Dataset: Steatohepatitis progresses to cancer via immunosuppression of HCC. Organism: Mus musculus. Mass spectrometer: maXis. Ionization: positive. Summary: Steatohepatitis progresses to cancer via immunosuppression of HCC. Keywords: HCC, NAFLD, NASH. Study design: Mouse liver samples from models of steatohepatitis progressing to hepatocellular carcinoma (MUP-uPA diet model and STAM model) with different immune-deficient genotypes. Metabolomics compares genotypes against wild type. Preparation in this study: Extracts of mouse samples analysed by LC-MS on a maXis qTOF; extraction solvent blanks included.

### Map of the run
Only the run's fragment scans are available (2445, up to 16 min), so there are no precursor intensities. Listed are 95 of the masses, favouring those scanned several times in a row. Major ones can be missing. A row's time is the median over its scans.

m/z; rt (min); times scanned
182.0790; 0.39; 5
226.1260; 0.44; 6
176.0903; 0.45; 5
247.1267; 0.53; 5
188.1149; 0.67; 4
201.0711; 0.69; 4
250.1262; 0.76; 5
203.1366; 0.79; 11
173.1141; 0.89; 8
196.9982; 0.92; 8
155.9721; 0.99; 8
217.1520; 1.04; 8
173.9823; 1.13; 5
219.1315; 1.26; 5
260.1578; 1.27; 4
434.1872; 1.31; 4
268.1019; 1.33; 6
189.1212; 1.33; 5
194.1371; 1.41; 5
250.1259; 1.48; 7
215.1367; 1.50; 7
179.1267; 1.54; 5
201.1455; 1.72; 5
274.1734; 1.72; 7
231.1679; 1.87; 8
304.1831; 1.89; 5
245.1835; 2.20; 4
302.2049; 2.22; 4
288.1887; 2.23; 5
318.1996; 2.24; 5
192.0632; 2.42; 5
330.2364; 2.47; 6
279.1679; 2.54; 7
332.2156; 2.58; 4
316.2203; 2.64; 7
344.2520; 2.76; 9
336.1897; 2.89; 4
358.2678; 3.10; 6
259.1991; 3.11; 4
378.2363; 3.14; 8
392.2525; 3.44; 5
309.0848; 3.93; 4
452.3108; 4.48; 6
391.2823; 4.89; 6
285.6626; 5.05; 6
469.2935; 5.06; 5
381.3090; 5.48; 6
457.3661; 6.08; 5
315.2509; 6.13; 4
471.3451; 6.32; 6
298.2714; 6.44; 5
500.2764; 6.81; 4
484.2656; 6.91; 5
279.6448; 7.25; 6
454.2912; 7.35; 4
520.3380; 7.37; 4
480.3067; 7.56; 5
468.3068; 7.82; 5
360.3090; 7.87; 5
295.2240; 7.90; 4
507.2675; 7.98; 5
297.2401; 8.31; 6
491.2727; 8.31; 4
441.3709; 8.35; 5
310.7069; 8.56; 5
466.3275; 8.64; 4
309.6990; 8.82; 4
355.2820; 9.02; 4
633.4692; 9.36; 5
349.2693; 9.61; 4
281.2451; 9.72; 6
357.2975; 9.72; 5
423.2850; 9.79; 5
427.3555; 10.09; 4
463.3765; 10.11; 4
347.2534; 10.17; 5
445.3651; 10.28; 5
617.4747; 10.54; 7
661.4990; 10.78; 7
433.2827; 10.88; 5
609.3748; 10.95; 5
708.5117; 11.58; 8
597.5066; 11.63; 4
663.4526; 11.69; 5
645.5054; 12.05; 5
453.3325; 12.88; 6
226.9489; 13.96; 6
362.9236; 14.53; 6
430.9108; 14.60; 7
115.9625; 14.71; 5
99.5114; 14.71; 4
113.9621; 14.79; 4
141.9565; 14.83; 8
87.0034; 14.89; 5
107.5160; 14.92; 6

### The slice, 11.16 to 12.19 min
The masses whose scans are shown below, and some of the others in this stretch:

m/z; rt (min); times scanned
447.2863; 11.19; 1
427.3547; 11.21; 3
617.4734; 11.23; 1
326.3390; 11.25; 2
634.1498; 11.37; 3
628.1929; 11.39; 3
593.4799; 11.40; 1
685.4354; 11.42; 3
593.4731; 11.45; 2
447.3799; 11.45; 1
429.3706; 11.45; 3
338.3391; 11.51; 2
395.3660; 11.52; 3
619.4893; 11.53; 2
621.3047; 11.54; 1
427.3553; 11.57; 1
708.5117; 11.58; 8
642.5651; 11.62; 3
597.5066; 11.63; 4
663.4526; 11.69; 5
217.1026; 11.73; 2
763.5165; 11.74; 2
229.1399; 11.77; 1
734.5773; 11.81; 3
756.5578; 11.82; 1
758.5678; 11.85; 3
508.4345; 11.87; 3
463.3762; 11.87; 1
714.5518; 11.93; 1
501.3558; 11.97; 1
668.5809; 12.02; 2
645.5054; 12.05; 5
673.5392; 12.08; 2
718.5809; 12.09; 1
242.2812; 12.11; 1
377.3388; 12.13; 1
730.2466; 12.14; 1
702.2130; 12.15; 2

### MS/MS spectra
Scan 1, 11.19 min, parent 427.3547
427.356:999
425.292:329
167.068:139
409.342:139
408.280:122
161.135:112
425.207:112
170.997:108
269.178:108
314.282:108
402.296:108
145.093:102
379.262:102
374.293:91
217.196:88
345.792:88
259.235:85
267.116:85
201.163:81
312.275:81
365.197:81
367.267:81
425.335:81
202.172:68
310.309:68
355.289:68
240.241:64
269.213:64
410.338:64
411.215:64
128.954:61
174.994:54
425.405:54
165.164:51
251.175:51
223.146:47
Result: Tentative composition C29H47O2+.

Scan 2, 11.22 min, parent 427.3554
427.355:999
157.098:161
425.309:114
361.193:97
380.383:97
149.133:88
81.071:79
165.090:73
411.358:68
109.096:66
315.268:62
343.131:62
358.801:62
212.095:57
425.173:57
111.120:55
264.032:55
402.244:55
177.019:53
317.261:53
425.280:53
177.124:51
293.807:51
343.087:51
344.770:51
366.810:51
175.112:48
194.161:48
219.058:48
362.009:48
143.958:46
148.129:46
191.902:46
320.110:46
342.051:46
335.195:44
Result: Tentative composition C29H47O2+.

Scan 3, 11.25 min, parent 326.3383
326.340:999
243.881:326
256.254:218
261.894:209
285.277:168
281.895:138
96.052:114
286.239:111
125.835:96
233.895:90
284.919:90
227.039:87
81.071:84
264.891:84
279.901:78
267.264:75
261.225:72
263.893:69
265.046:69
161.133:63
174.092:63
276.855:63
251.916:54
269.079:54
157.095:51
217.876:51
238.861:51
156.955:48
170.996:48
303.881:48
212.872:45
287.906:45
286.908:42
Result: Composition C21H44NO+; not identified further. A better scan would help confirm this. Some main peaks are unassigned, so the spectrum may be mixed.

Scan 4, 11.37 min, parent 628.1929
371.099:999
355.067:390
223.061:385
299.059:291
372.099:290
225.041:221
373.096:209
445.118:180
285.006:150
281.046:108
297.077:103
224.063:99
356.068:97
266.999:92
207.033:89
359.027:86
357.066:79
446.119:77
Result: Reads as siloxane background ion. Estimated probability 0.95.

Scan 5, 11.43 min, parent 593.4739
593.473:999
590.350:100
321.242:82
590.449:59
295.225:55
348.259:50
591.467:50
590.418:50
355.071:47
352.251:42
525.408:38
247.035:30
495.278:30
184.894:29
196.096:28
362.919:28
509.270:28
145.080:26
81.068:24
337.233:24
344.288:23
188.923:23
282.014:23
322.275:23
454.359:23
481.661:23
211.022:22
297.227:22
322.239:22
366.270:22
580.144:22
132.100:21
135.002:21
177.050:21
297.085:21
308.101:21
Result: Tentative composition C36H65O6+. A better scan would help confirm this.

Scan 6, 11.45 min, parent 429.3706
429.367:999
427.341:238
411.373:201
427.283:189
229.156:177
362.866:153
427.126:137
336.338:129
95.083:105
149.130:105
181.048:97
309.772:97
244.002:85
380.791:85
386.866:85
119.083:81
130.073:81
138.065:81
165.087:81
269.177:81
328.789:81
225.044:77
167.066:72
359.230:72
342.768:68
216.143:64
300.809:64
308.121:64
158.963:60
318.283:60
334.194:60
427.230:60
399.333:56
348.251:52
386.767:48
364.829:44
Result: Tentative composition C29H49O2+.

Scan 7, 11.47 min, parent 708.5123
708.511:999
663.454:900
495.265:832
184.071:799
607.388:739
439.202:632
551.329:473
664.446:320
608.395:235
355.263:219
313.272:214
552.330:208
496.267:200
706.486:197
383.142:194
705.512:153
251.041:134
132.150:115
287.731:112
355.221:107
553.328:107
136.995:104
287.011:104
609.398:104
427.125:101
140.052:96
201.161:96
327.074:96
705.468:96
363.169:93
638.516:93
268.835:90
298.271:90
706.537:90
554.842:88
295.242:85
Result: Tentative composition C37H75NO9P+. Estimated probability 0.57.
Annotated peaks:
  708.511 C37H75NO9P+ (precursor)
  664.446 C34H67NO9P+
  663.454 C35H68O9P+
  607.388 C31H60O9P+
  551.329 C27H52O9P+
  495.265 C23H44O9P+
  439.202 C19H36O9P+
  313.272 C19H37O3+
  298.271 C18H36NO2+
  201.161 C15H21+
  184.071 C5H15NO4P+

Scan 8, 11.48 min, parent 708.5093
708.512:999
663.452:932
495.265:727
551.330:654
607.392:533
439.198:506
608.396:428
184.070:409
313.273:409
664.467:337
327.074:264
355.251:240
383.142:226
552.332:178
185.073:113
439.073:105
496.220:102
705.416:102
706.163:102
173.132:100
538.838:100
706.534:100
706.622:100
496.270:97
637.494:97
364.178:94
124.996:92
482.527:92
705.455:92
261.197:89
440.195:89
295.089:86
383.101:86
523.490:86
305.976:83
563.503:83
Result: Tentative composition C37H75NO9P+. A better scan would help confirm this. Estimated probability 0.54.
Annotated peaks:
  708.512 C37H75NO9P+ (precursor)
  663.452 C35H68O9P+
  607.392 C31H60O9P+
  563.503 C36H67O4+
  551.330 C27H52O9P+
  495.265 C23H44O9P+
  482.527 C32H68NO+
  313.273 C19H37O3+
  295.089 C11H20O7P+
  173.132 C13H17+

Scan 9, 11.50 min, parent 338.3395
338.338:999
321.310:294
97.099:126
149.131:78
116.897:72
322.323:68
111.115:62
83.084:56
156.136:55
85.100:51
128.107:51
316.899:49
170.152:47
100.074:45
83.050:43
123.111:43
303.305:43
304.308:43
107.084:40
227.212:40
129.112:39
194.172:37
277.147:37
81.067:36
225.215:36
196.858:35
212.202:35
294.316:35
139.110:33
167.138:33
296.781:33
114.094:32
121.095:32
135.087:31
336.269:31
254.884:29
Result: Ion C22H44NO+, likely [M+H]+ of C22H43NO; structure open.

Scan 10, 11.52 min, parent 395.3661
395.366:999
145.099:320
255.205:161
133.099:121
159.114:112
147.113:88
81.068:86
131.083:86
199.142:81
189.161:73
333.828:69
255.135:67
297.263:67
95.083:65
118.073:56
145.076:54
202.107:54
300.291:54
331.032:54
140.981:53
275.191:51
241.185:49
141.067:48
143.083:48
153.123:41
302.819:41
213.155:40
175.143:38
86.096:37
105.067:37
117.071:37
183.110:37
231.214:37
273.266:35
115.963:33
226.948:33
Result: Small ions: 86.096 C5H12N+.

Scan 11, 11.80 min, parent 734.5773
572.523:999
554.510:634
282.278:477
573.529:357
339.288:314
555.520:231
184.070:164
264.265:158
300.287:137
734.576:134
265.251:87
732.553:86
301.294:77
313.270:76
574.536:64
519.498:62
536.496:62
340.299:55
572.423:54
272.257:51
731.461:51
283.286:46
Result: Ion C40H80NO10+, likely [M+H]+ of C40H79NO10; structure open. Estimated probability 0.95.
Annotated peaks:
  734.576 C40H80NO10+ (precursor)
  574.536 C34H72NO5+
  572.523 C34H70NO5+
  554.510 C34H68NO4+
  536.496 C34H66NO3+
  340.299 C24H38N+
  339.288 C21H39O3+
  313.270 C19H37O3+
  300.287 C18H38NO2+
  282.278 C18H36NO+
  272.257 C16H34NO2+
  265.251 C18H33O+
  264.265 C18H34N+

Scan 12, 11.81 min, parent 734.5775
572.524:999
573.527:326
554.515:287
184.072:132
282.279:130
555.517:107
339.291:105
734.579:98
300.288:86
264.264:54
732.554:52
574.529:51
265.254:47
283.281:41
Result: Ion C40H80NO10+, likely [M+H]+ of C40H79NO10; structure open. Estimated probability 0.98.
Annotated peaks:
  734.579 C40H80NO10+ (precursor)
  572.524 C34H70NO5+
  300.288 C18H38NO2+
  282.279 C18H36NO+
  264.264 C18H34N+

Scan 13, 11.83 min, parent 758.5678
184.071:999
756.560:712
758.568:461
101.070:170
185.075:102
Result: PC 34:2, C42H80NO8P, [M+H]+; phosphatidylcholine by its class-specific fragments.
Annotated peaks:
  758.568 C42H81NO8P+ (precursor)
  184.071 C5H15NO4P+

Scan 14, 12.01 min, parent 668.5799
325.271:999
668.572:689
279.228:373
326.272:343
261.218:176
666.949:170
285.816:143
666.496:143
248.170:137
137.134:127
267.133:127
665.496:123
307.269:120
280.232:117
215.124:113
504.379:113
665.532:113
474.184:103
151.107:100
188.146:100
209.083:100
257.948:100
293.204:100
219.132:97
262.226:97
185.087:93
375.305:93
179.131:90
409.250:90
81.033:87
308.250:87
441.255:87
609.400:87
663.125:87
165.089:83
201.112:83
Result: Tentative composition C40H78NO6+.

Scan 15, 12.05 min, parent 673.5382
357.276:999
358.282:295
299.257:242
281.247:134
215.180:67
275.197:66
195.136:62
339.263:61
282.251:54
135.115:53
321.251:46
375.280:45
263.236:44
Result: Likely CCCCCCCCC=CCCCCCCCC(=O)OC1CCC2(C)C(C1)CC(O)C1C2CC(O)C2(C)C(C(C)CCC(=O)O)CCC12 or a close isomer (C42H72O6, [M+H]+). Estimated probability 0.77.
Annotated peaks:
  357.276 C24H37O2+
  339.263 C24H35O+
  299.257 C18H35O3+
  281.247 C18H33O2+
  275.197 C18H27O2+
  263.236 C18H31O+
  195.136 C12H19O2+
  135.115 C10H15+

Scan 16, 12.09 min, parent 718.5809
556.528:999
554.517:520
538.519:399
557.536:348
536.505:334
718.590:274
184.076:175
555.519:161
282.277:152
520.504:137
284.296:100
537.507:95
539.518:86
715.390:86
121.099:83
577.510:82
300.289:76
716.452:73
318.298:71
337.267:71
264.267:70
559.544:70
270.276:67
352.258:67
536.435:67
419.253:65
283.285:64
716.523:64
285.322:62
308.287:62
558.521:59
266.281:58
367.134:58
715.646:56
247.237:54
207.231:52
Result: Ion C40H80NO9+, likely [M+H]+ of C40H79NO9; structure open. Estimated probability 0.78.
Annotated peaks:
  577.510 C37H69O4+
  559.544 C38H71O2+
  558.521 C37H68NO2+
  556.528 C34H70NO4+
  520.504 C34H66NO2+
  352.258 C24H34NO+
  318.298 C18H40NO3+
  300.289 C18H38NO2+
  282.277 C18H36NO+
  270.276 C17H36NO+
  266.281 C18H36N+
  264.267 C18H34N+
  121.099 C9H13+

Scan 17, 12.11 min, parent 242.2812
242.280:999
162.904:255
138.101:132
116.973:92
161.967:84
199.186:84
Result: Tentative composition C16H36N+. A better scan would help confirm this.

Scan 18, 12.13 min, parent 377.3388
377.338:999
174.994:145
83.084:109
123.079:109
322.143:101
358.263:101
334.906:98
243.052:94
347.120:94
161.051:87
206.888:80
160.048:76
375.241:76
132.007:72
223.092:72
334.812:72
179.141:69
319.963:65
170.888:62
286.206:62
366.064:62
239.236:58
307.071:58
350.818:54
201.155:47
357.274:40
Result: Tentative composition C25H45O2+. A better scan would help confirm this.

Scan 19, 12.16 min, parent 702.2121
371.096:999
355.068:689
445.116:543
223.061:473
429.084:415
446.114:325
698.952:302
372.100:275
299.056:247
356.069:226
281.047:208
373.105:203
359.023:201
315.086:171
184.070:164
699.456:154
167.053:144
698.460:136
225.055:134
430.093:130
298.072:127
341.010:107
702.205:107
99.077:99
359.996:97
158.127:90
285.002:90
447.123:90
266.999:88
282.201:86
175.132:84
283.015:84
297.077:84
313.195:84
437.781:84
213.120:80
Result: Reads as siloxane background ion. Estimated probability 0.95.

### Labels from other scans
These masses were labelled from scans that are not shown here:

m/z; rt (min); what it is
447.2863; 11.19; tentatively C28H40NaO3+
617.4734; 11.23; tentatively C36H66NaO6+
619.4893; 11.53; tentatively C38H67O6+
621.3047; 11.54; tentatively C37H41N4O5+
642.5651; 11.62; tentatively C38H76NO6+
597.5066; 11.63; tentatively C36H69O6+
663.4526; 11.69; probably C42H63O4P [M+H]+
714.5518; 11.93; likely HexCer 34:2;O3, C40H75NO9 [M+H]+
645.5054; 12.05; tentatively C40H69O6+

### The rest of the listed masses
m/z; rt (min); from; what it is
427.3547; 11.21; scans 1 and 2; tentatively C29H47O2+
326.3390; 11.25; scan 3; probably C21H44NO+ (the spectrum may be mixed)
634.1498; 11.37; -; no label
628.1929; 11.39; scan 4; probably a siloxane background ion
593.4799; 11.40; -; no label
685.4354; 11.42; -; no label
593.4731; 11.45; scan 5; tentatively C36H65O6+
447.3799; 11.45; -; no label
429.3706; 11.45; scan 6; tentatively C29H49O2+
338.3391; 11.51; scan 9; probably C22H43NO [M+H]+
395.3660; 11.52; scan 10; no label
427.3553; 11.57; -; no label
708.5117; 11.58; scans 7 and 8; tentatively C37H75NO9P+
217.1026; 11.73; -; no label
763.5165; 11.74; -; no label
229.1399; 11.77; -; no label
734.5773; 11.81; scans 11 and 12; probably C40H79NO10 [M+H]+
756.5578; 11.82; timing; probably [M+Na]+ of the molecule that gives 734.5773 (C40H79NO10)
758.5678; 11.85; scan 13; PC 34:2, C42H80NO8P [M+H]+
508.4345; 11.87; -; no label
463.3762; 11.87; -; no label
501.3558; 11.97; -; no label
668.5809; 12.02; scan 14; tentatively C40H78NO6+
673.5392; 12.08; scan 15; likely CCCCCCCCC=CCCCCCCCC(=O)OC1CCC2(C)C(C1)CC(O)C1C2CC(O)C2(C)C(C(C)CCC(=O)O)CCC12 or an isomer, C42H72O6 [M+H]+
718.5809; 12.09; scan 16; probably C40H79NO9 [M+H]+
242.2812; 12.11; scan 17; tentatively C16H36N+
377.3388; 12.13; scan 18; tentatively C25H45O2+
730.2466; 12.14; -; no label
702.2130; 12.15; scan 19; probably a siloxane background ion

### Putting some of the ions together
- At 11.81 min, 2 masses probably come from one molecule, C40H79NO10: 734.5773 [M+H]+ and 756.5578 [M+Na]+.